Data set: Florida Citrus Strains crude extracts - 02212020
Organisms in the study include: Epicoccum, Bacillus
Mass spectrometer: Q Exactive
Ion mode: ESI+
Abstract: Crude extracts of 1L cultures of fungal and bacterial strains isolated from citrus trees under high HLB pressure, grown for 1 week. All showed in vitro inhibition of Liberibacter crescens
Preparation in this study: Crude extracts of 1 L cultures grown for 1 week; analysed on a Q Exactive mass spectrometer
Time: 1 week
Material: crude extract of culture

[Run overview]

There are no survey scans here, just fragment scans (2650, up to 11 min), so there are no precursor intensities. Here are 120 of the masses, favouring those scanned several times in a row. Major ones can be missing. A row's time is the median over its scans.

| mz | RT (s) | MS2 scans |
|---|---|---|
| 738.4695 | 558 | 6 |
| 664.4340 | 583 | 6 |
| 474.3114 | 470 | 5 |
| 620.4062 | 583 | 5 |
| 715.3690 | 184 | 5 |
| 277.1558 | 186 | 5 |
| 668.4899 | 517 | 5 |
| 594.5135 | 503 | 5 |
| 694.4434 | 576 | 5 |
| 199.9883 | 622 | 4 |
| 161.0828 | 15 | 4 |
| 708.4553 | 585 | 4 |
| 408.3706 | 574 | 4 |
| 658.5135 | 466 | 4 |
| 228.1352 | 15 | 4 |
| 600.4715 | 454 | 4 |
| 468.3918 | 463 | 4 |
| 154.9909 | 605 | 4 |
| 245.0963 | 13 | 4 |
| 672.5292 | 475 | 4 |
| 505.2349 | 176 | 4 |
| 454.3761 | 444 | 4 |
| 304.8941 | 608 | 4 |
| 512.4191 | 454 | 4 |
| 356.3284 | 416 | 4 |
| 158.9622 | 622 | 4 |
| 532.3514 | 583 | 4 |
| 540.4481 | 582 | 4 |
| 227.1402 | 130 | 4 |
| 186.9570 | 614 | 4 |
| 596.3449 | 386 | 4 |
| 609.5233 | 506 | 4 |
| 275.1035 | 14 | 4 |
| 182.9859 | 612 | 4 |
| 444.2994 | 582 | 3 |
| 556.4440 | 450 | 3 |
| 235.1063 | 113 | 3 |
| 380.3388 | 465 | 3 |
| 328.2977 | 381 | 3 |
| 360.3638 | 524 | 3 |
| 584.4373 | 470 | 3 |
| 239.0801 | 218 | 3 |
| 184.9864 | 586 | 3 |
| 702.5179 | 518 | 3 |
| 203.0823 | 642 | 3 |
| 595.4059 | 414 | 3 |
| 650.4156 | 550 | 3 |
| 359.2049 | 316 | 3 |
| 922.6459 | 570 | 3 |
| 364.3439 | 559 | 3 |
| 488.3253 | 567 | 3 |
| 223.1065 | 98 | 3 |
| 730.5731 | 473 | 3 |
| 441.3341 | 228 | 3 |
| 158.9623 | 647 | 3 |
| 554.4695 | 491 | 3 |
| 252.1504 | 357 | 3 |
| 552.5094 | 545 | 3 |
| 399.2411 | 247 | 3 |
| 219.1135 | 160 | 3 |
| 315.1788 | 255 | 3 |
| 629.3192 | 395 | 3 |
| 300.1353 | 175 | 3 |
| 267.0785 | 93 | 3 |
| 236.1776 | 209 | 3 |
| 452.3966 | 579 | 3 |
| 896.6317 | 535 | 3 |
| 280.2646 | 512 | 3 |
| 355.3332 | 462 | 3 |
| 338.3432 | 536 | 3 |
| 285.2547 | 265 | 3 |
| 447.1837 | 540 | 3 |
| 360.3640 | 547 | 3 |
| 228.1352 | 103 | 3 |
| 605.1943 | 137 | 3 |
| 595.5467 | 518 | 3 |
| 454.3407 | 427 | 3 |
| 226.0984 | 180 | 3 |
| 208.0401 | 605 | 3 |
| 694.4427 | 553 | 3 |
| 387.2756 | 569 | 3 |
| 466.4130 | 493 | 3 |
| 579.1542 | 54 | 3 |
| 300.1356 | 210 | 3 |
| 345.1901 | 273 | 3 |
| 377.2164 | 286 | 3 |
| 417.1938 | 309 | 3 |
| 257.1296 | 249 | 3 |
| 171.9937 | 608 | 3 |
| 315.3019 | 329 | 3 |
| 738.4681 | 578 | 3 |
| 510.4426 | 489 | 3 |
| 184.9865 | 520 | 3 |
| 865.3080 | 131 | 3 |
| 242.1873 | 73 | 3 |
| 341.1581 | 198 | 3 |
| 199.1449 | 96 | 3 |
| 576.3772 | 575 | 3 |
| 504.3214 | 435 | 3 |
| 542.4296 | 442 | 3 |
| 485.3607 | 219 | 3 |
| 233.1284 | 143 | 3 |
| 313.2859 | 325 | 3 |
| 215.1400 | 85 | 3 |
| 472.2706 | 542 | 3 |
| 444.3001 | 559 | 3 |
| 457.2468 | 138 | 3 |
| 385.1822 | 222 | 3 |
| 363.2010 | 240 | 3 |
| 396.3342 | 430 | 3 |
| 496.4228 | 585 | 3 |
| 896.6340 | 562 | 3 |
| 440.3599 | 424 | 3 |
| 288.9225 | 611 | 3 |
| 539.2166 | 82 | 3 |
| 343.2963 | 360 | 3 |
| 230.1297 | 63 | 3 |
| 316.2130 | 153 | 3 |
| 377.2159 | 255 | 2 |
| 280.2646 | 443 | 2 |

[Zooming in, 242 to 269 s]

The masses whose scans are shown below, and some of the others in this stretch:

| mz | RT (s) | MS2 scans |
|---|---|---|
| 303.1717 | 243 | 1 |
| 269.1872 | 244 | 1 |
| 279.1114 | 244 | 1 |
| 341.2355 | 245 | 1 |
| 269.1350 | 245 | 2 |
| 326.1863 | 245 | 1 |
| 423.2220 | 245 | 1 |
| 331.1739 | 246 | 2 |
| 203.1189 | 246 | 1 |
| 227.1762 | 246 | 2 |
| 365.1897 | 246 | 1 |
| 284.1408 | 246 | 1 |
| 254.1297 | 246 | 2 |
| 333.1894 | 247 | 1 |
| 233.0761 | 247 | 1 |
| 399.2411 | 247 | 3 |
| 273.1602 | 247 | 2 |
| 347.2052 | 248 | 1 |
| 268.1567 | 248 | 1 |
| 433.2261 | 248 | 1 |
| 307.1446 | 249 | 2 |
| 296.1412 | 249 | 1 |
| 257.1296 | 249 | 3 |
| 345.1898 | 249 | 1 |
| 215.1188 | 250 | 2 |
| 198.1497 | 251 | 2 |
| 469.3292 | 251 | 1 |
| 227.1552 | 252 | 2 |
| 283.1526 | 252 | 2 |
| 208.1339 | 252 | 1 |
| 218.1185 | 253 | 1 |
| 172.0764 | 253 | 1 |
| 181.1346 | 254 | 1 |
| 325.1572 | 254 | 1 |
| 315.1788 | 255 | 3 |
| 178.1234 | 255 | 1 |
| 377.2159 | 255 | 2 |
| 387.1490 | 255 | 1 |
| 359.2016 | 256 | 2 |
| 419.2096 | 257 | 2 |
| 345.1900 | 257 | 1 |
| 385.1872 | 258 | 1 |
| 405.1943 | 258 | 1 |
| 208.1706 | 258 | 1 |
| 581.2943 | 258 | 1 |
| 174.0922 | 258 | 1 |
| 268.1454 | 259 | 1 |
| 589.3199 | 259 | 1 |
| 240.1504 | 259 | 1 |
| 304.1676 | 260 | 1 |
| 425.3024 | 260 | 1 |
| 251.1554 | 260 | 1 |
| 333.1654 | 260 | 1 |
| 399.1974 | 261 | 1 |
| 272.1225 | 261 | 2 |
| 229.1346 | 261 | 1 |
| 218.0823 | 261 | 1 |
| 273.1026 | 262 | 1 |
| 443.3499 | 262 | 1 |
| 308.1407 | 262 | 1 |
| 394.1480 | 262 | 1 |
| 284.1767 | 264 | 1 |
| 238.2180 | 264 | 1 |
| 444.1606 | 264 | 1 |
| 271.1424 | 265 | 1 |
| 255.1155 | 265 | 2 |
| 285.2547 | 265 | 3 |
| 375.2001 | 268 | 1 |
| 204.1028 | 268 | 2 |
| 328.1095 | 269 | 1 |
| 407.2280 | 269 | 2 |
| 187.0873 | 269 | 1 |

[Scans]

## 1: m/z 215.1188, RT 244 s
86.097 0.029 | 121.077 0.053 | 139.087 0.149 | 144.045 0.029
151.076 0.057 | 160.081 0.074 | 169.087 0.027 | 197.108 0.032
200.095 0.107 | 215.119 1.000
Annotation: Ion C13H15N2O+, likely [M+H]+ of C13H14N2O; structure open.
Structure candidates for C13H14N2O [M+H]+, most likely first: harmaline, COc1ccc2c3c([nH]c2c1)C(C)=NCC3: 0.10 | 6-methoxy-1-methyl-3,4-dihydro-2H-pyrido[3,4-b]indole, COc1ccc2c(c1)=C1CCNC(C)=C1N=2: 0.06 | C=C1Cc2c([nH]c3ccc(OC)cc23)CN1: 0.04 | something else: 0.80
Assigned peaks: m/z 121.077 C7H9N2+ | m/z 139.087 C7H11N2O+ | m/z 144.045 C9H6NO+ | m/z 197.108 C13H13N2+ | m/z 200.095 C12H12N2O+• | m/z 215.119 C13H15N2O+ precursor

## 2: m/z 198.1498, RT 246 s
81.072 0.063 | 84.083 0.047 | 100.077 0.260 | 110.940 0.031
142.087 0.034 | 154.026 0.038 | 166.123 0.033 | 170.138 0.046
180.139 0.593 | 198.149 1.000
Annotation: Ion C11H20NO2+, likely [M+H]+ of C11H19NO2; structure open.
Assigned peaks: m/z 100.077 C5H10NO+ | m/z 142.087 C7H12NO2+ | m/z 166.123 C10H16NO+ | m/z 180.139 C11H18NO+ | m/z 198.149 C11H20NO2+ precursor

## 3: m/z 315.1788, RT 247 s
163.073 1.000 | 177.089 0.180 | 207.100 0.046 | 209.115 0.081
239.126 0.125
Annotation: Composition C12H23N6O4+; not identified further. Another ion of the same compound would help confirm this.
Assigned peaks: m/z 163.073 C6H7N6+ | m/z 209.115 C8H13N6O+ | m/z 239.126 C9H15N6O2+

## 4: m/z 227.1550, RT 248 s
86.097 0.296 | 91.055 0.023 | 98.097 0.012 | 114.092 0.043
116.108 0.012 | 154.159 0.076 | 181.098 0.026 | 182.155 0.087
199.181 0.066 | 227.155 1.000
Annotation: Best ion formula, uncertain: C15H19N2+.
Assigned peaks: m/z 86.097 C5H12N+ | m/z 91.055 C7H7+ | m/z 227.155 C15H19N2+ precursor

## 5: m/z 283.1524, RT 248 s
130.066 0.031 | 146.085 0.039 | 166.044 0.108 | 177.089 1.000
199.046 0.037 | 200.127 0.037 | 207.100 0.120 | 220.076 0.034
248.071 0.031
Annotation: Unknown.

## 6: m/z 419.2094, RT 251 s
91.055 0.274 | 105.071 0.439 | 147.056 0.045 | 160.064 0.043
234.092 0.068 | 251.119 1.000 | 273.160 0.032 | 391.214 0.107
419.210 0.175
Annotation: Best ion formula, uncertain: C24H27N4O3+.
Assigned peaks: m/z 91.055 C7H7+ | m/z 105.071 C8H9+ | m/z 147.056 C8H7N2O+ | m/z 234.092 C16H12NO+ | m/z 251.119 C16H15N2O+ | m/z 391.214 C23H27N4O2+ | m/z 419.210 C24H27N4O3+ precursor

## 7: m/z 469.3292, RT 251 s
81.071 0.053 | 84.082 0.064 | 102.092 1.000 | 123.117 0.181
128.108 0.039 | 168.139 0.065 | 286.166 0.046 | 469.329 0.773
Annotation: Best ion formula, uncertain: C25H45N2O6+.
Assigned peaks: m/z 81.071 C6H9+ | m/z 84.082 C5H10N+ | m/z 102.092 C5H12NO+ | m/z 123.117 C9H15+ | m/z 168.139 C10H18NO+ | m/z 286.166 C14H24NO5+ | m/z 469.329 C25H45N2O6+ precursor

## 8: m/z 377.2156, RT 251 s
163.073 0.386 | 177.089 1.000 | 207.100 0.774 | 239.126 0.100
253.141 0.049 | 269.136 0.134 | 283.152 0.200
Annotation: C14H28N6O6, [M+H]+, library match (level 2). SMILES COCN(CO)c1nc(N(COC)COC)nc(N(COC)COC)n1.
Assigned peaks: m/z 239.126 C8H19N2O6+ | m/z 253.141 C9H21N2O6+ | m/z 283.152 C11H19N6O3+

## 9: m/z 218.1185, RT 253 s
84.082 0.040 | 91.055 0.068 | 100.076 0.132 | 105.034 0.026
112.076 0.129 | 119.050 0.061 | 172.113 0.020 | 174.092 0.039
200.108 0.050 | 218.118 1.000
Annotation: Composition C13H16NO2+; not identified further.
Assigned peaks: m/z 84.082 C5H10N+ | m/z 91.055 C7H7+ | m/z 100.076 C5H10NO+ | m/z 105.034 C7H5O+ | m/z 112.076 C6H10NO+ | m/z 119.050 C8H7O+ | m/z 172.113 C12H14N+ | m/z 174.092 C11H12NO+ | m/z 200.108 C13H14NO+ | m/z 218.118 C13H16NO2+ precursor

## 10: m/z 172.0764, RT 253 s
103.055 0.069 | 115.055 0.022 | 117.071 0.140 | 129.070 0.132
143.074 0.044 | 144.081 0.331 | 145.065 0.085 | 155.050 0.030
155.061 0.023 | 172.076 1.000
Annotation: Composition C11H10NO+; not identified further.
Assigned peaks: m/z 103.055 C8H7+ | m/z 115.055 C9H7+ | m/z 117.071 C9H9+ | m/z 129.070 C10H9+ | m/z 143.074 C10H9N+• | m/z 144.081 C10H10N+ | m/z 145.065 C10H9O+ | m/z 155.050 C11H7O+ | m/z 172.076 C11H10NO+ precursor

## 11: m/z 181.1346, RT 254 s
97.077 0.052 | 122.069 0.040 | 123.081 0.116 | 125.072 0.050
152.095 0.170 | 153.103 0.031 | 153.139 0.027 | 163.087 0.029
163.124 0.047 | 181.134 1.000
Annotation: Composition C10H17N2O+; not identified further.
Assigned peaks: m/z 97.077 C5H9N2+ | m/z 123.081 C8H11O+ | m/z 125.072 C6H9N2O+ | m/z 152.095 C8H12N2O+• | m/z 153.103 C8H13N2O+ | m/z 153.139 C9H17N2+ | m/z 163.124 C10H15N2+ | m/z 181.134 C10H17N2O+ precursor

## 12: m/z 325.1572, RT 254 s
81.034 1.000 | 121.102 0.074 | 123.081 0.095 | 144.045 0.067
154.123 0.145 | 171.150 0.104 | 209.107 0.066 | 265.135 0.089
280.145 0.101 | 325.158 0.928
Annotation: Candidate ion formulas, none certain: C16H22FN2O4+, score 0.70; C19H21N2O3+, score 0.11. The first would be C16H21FN2O4 as [M+H]+. Under C16H22FN2O4+: assigned product ions: 265.135 C14H18FN2O2+, 171.150 C9H19N2O+, 154.123 C9H16NO+, 144.045 C9H6NO+, 123.081 C8H11O+, 121.102 C9H13+.

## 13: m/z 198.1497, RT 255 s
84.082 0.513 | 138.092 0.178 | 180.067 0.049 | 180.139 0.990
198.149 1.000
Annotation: Composition C11H20NO2+; not identified further.
Assigned peaks: m/z 84.082 C5H10N+ | m/z 138.092 C8H12NO+ | m/z 180.139 C11H18NO+ | m/z 198.149 C11H20NO2+ precursor

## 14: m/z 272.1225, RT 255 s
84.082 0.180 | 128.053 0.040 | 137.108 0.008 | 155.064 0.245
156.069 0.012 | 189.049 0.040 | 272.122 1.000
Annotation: Composition C15H18N3S+; not identified further.
Assigned peaks: m/z 84.082 C5H10N+ | m/z 128.053 C6H10NS+ | m/z 155.064 C7H11N2S+ | m/z 189.049 C10H9N2S+ | m/z 272.122 C15H18N3S+ precursor

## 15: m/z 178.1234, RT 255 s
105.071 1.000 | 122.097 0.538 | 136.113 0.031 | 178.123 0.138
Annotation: C11H15NO, seen as [M+H]+. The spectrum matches N-Phenethylpropionamide, CCC(=O)NCCc1ccccc1 (MSI level 2).
Assigned peaks: m/z 105.071 C8H9+ from *CCc1ccccc1 | m/z 122.097 C8H12N+ from *NCCc1ccccc1 | m/z 136.113 C9H14N+ | m/z 178.123 C11H16NO+ precursor

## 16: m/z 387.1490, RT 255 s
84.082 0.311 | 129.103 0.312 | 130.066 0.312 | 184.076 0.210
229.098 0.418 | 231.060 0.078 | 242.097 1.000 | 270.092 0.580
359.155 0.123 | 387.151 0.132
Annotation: Losses from the precursor: CO to 359.155. Fragments with one fitting formula: 130.066 C9H8N+, 129.103 C6H13N2O+, 84.082 C5H10N+. Commonly read as 130.066 (indole methylene), 84.082 (lysine or pipecolate immonium), though other structures fit.

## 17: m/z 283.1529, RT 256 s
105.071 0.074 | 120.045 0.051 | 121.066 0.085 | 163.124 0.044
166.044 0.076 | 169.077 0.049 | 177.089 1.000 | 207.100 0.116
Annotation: Fragments with one fitting formula: 121.066 C8H9O+, 105.071 C8H9+.

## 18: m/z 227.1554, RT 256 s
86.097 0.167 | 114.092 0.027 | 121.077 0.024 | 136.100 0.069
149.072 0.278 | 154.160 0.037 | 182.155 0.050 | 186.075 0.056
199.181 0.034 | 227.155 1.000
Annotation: Best ion formula, uncertain: C15H19N2+. This scan alone may not settle the call.

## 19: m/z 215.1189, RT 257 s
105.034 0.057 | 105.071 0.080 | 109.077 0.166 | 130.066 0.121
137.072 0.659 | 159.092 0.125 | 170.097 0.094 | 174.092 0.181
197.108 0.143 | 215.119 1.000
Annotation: Ion C13H15N2O+, likely [M+H]+ of C13H14N2O; structure open.
Structure candidates for C13H14N2O [M+H]+, most likely first: Butrepyrazinone, Cc1nc(Cc2ccccc2)c(=O)[nH]c1C: 0.36 | 6-benzyl-3,5-dimethyl-1H-pyrazin-2-one, Cc1nc(C)c(=O)[nH]c1Cc1ccccc1: 0.04 | something else: 0.60
Assigned peaks: m/z 105.034 C7H5O+ | m/z 105.071 C8H9+ | m/z 109.077 C6H9N2+ | m/z 130.066 C9H8N+ | m/z 137.072 C7H9N2O+ | m/z 159.092 C10H11N2+ | m/z 170.097 C12H12N+ | m/z 174.092 C11H12NO+ | m/z 197.108 C13H13N2+ | m/z 215.119 C13H15N2O+ precursor

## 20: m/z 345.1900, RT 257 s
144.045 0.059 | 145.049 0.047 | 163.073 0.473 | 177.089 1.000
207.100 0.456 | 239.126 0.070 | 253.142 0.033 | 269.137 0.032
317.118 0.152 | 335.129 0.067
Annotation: Best ion formula, uncertain: C13H25N6O5+. Another ion of the same compound would help confirm this.
Assigned peaks: m/z 144.045 C9H6NO+ | m/z 163.073 C6H7N6+ | m/z 177.089 C7H9N6+ | m/z 239.126 C9H15N6O2+

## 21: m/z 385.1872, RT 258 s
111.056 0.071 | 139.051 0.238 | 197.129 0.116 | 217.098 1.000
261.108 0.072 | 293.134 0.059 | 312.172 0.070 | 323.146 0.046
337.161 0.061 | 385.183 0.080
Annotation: Fragments with one fitting formula: 139.051 C6H7N2O2+, 111.056 C5H7N2O+.

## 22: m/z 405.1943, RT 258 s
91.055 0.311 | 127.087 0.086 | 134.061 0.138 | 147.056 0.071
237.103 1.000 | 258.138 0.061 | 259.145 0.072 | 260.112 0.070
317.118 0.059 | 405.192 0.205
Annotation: Fragments with one fitting formula: 127.087 C6H11N2O+, 91.055 C7H7+. Commonly read as 91.055 (benzyl or tropylium), though other structures fit. Candidate ion formulas, none certain: C23H25N4O3+, score 0.13.

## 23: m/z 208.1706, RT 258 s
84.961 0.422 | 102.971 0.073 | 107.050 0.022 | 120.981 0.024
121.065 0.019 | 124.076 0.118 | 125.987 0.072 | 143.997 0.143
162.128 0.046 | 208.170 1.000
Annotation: Best ion formula, uncertain: C13H22NO+. This spectrum alone may not be enough to confirm it.

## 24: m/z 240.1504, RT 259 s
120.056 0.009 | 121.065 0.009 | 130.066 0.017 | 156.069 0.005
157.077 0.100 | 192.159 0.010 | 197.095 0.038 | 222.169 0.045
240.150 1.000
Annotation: Ion C15H18N3+, likely [M+H]+ of C15H17N3; structure open.
Structure candidates for C15H17N3 [M+H]+, most likely first: 3-(2-butyl-1H-imidazol-5-yl)-1H-indole, CCCCc1ncc(-c2c[nH]c3ccccc23)[nH]1: 0.13 | 7-butyl-6-phenyl-5H-imidazo[1,2-b]pyrazole, CCCCc1c(-c2ccccc2)[nH]n2ccnc12: 0.08 | something else: 0.79
Assigned peaks: m/z 120.056 C6H6N3+ | m/z 130.066 C9H8N+ | m/z 157.077 C10H9N2+ | m/z 197.095 C12H11N3+• | m/z 240.150 C15H18N3+ precursor

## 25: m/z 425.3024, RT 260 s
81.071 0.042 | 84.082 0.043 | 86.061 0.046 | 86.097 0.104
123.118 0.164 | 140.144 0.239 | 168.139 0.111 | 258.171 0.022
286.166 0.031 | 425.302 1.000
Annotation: Best ion formula, uncertain: C23H41N2O5+.
Structure candidates for C23H40N2O5 [M+H]+, most likely first: CC1(C)CC(OC(=O)C(CC=O)C(=O)OC2CC(C)(C)NC(C)(C)C2)CC(C)(C)N1: 0.14 | CC(=O)C(C(=O)OC1CC(C)(C)NC(C)(C)C1)C(=O)OC1CC(C)(C)NC(C)(C)C1: 0.14 | something else: 0.72
Assigned peaks: m/z 81.071 C6H9+ | m/z 84.082 C5H10N+ | m/z 86.061 C4H8NO+ | m/z 86.097 C5H12N+ | m/z 123.118 C9H15+ | m/z 140.144 C9H18N+ | m/z 168.139 C10H18NO+ | m/z 258.171 C13H24NO4+ | m/z 286.166 C14H24NO5+ | m/z 425.302 C23H41N2O5+ precursor

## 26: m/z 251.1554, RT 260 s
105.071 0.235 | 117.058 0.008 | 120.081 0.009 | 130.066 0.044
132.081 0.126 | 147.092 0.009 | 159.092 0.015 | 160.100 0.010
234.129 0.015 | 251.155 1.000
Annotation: Composition C17H19N2+; not identified further.
Structure candidates for C17H18N2 [M+H]+, most likely first: N,N'-bis(2,6-dimethylphenyl)methanediimine, Cc1cccc(C)c1N=C=Nc1c(C)cccc1C: 0.09 | N,N'-bis(2,3-dimethylphenyl)methanediimine, Cc1cccc(N=C=Nc2cccc(C)c2C)c1C: 0.05 | N,N'-bis(2,4-dimethylphenyl)methanediimine, Cc1ccc(N=C=Nc2ccc(C)cc2C)c(C)c1: 0.04 | Cc1cccc(C)c1N=C=NCCc1ccccc1 (in silico): 0.04 | something else: 0.78
Assigned peaks: m/z 105.071 C8H9+ | m/z 130.066 C9H8N+ | m/z 132.081 C9H10N+ | m/z 147.092 C9H11N2+ | m/z 159.092 C10H11N2+ | m/z 234.129 C17H16N+ | m/z 251.155 C17H19N2+ precursor

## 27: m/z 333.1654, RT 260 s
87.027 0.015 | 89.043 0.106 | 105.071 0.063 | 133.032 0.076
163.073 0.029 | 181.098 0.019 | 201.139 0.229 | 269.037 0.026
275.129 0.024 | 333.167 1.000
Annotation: Fragments with one fitting formula: 105.071 C8H9+. Candidate ion formulas, none certain: C18H25N2O2S+, score 0.09.

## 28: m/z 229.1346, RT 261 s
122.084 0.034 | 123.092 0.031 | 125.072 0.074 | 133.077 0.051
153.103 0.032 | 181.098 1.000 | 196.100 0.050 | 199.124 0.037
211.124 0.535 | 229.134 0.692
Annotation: Ion C14H17N2O+, likely [M+H]+ of C14H16N2O; structure open.

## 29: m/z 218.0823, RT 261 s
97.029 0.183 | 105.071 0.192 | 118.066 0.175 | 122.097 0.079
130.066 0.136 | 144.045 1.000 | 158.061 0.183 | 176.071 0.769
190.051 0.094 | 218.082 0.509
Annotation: Ion C12H12NO3+, likely [M+H]+ of C12H11NO3; structure open.
Assigned peaks: m/z 97.029 C5H5O2+ | m/z 105.071 C8H9+ | m/z 118.066 C8H8N+ | m/z 130.066 C9H8N+ | m/z 144.045 C9H6NO+ | m/z 158.061 C10H8NO+ | m/z 176.071 C10H10NO2+ | m/z 190.051 C10H8NO3+ | m/z 218.082 C12H12NO3+ precursor

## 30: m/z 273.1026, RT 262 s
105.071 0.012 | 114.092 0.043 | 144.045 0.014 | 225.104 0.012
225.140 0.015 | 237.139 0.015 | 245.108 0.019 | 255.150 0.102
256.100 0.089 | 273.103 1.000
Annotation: Losses from the precursor: CO to 245.108. Fragments with one fitting formula: 114.092 C6H12NO+, 105.071 C8H9+.

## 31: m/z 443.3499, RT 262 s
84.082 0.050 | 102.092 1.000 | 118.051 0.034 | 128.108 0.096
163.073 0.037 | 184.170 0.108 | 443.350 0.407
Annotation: Best ion formula, uncertain: C24H47N2O5+.
Assigned peaks: m/z 84.082 C5H10N+ | m/z 102.092 C5H12NO+ | m/z 128.108 C7H14NO+ | m/z 184.170 C11H22NO+ | m/z 443.350 C24H47N2O5+ precursor

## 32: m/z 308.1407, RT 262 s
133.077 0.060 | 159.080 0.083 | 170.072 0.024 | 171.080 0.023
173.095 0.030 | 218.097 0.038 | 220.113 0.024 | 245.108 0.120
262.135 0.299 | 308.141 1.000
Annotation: Ion C18H18N3O2+, likely [M+H]+ of C18H17N3O2; structure open.
Assigned peaks: m/z 133.077 C8H9N2+ | m/z 159.080 C9H9N3+• | m/z 170.072 C10H8N3+ | m/z 218.097 C16H12N+ | m/z 220.113 C16H14N+ | m/z 245.108 C17H13N2+ | m/z 262.135 C17H16N3+ | m/z 308.141 C18H18N3O2+ precursor

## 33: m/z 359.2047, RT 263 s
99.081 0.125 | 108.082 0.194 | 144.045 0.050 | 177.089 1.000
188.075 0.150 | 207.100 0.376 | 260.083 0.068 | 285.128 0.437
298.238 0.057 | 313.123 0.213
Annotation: Best ion formula, uncertain: C14H27N6O5+.
Structure candidates, most likely first: COCN(CO)c1nc(N(COC)COC)nc(N(COC)COC)n1 as [M+H-H2O]+: 0.15 | C=CN(COC)c1nc(N(CO)CCO)nc(N(COC)COC)n1 as [M+H]+: 0.05 | something else: 0.80
Assigned peaks: m/z 99.081 C6H11O+ | m/z 108.082 C7H10N+ | m/z 144.045 C9H6NO+ | m/z 177.089 C7H9N6+

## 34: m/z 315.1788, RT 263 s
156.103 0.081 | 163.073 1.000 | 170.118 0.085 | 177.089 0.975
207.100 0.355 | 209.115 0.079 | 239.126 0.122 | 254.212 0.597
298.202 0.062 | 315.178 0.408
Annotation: Composition C12H23N6O4+; not identified further. Another ion of the same compound would help confirm this.

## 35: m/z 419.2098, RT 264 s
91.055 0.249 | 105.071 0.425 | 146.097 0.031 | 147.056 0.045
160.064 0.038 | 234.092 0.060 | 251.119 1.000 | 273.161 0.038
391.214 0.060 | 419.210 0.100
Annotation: Best ion formula, uncertain: C24H27N4O3+.
Assigned peaks: m/z 91.055 C7H7+ | m/z 105.071 C8H9+ | m/z 147.056 C8H7N2O+ | m/z 234.092 C16H12NO+ | m/z 251.119 C16H15N2O+ | m/z 391.214 C23H27N4O2+ | m/z 419.210 C24H27N4O3+ precursor

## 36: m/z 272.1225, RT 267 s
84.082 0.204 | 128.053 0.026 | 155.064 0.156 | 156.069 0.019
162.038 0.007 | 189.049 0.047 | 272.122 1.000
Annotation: Ion C15H18N3S+, likely [M+H]+ of C15H17N3S; structure open.
Assigned peaks: m/z 84.082 C5H10N+ | m/z 128.053 C6H10NS+ | m/z 155.064 C7H11N2S+ | m/z 189.049 C10H9N2S+ | m/z 272.122 C15H18N3S+ precursor

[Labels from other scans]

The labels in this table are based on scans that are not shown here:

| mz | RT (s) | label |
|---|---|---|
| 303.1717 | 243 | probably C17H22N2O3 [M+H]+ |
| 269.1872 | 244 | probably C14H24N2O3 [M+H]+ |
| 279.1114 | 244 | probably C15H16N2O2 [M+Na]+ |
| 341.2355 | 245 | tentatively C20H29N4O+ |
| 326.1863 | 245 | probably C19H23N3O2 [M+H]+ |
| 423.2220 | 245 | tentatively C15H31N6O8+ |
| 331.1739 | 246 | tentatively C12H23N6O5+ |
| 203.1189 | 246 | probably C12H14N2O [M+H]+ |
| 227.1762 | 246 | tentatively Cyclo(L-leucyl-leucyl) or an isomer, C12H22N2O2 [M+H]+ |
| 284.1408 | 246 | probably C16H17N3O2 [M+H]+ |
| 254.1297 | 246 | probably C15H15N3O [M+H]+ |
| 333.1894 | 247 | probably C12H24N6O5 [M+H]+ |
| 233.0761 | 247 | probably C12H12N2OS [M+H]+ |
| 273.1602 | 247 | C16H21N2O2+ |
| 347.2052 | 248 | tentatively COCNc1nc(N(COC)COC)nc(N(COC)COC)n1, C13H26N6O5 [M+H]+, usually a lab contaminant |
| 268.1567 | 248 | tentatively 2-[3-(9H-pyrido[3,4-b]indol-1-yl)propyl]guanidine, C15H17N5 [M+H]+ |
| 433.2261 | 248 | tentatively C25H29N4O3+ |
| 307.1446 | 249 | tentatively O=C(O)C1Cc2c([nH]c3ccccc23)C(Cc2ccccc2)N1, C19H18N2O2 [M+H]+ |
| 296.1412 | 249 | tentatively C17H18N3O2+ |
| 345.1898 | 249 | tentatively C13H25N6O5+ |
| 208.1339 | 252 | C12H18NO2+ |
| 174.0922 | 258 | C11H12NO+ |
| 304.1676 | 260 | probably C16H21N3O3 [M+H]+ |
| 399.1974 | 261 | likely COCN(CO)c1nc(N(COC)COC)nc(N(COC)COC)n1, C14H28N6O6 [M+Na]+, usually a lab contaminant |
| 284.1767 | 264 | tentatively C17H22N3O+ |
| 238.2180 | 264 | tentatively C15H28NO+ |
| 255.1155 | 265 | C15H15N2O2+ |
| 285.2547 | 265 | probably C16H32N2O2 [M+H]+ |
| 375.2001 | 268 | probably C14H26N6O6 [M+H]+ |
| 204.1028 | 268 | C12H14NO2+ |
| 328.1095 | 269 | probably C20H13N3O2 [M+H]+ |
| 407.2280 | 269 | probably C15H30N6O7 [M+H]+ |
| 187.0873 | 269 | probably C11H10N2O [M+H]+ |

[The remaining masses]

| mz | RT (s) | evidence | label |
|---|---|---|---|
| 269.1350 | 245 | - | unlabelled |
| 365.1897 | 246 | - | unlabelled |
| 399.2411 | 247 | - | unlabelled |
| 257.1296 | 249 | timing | probably [M+H]+ of the molecule that gives 279.1114 (C15H16N2O2) |
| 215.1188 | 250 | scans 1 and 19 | probably C13H14N2O [M+H]+ |
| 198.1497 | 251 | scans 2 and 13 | probably C11H19NO2 [M+H]+ |
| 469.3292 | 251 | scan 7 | tentatively C25H45N2O6+ |
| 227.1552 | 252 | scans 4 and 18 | tentatively C15H19N2+ |
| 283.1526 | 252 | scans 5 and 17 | unlabelled |
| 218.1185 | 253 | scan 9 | C13H16NO2+ |
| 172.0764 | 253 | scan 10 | C11H10NO+ |
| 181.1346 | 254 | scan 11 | C10H17N2O+ |
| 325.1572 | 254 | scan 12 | unlabelled |
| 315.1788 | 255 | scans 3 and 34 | probably C12H23N6O4+ |
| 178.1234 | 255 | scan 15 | putatively N-Phenethylpropionamide, C11H15NO [M+H]+ |
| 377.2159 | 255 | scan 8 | putatively COCN(CO)c1nc(N(COC)COC)nc(N(COC)COC)n1, C14H28N6O6 [M+H]+, usually a lab contaminant |
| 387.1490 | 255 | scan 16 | unlabelled |
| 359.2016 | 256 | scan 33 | tentatively C14H27N6O5+ |
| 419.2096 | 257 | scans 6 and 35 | tentatively C24H27N4O3+ |
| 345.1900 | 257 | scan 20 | tentatively C13H25N6O5+ |
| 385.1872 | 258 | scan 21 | unlabelled |
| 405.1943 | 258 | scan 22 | unlabelled |
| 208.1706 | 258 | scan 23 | tentatively C13H22NO+ |
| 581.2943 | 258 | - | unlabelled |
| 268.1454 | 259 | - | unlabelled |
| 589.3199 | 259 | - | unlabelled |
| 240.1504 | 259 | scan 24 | probably C15H17N3 [M+H]+ |
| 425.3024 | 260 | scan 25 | tentatively C23H41N2O5+ |
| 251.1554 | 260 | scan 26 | C17H19N2+ |
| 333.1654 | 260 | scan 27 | unlabelled |
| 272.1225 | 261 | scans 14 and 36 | probably C15H17N3S [M+H]+ |
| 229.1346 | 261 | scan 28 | probably C14H16N2O [M+H]+ |
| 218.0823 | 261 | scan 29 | probably C12H11NO3 [M+H]+ |
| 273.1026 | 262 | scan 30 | unlabelled |
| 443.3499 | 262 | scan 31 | tentatively C24H47N2O5+ |
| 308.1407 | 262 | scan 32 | probably C18H17N3O2 [M+H]+ |
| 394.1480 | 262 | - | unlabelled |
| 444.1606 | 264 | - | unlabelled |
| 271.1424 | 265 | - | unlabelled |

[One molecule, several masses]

- At 244 s, 2 masses probably come from one molecule, C15H16N2O2: 279.1114 [M+Na]+ and 257.1296 [M+H]+.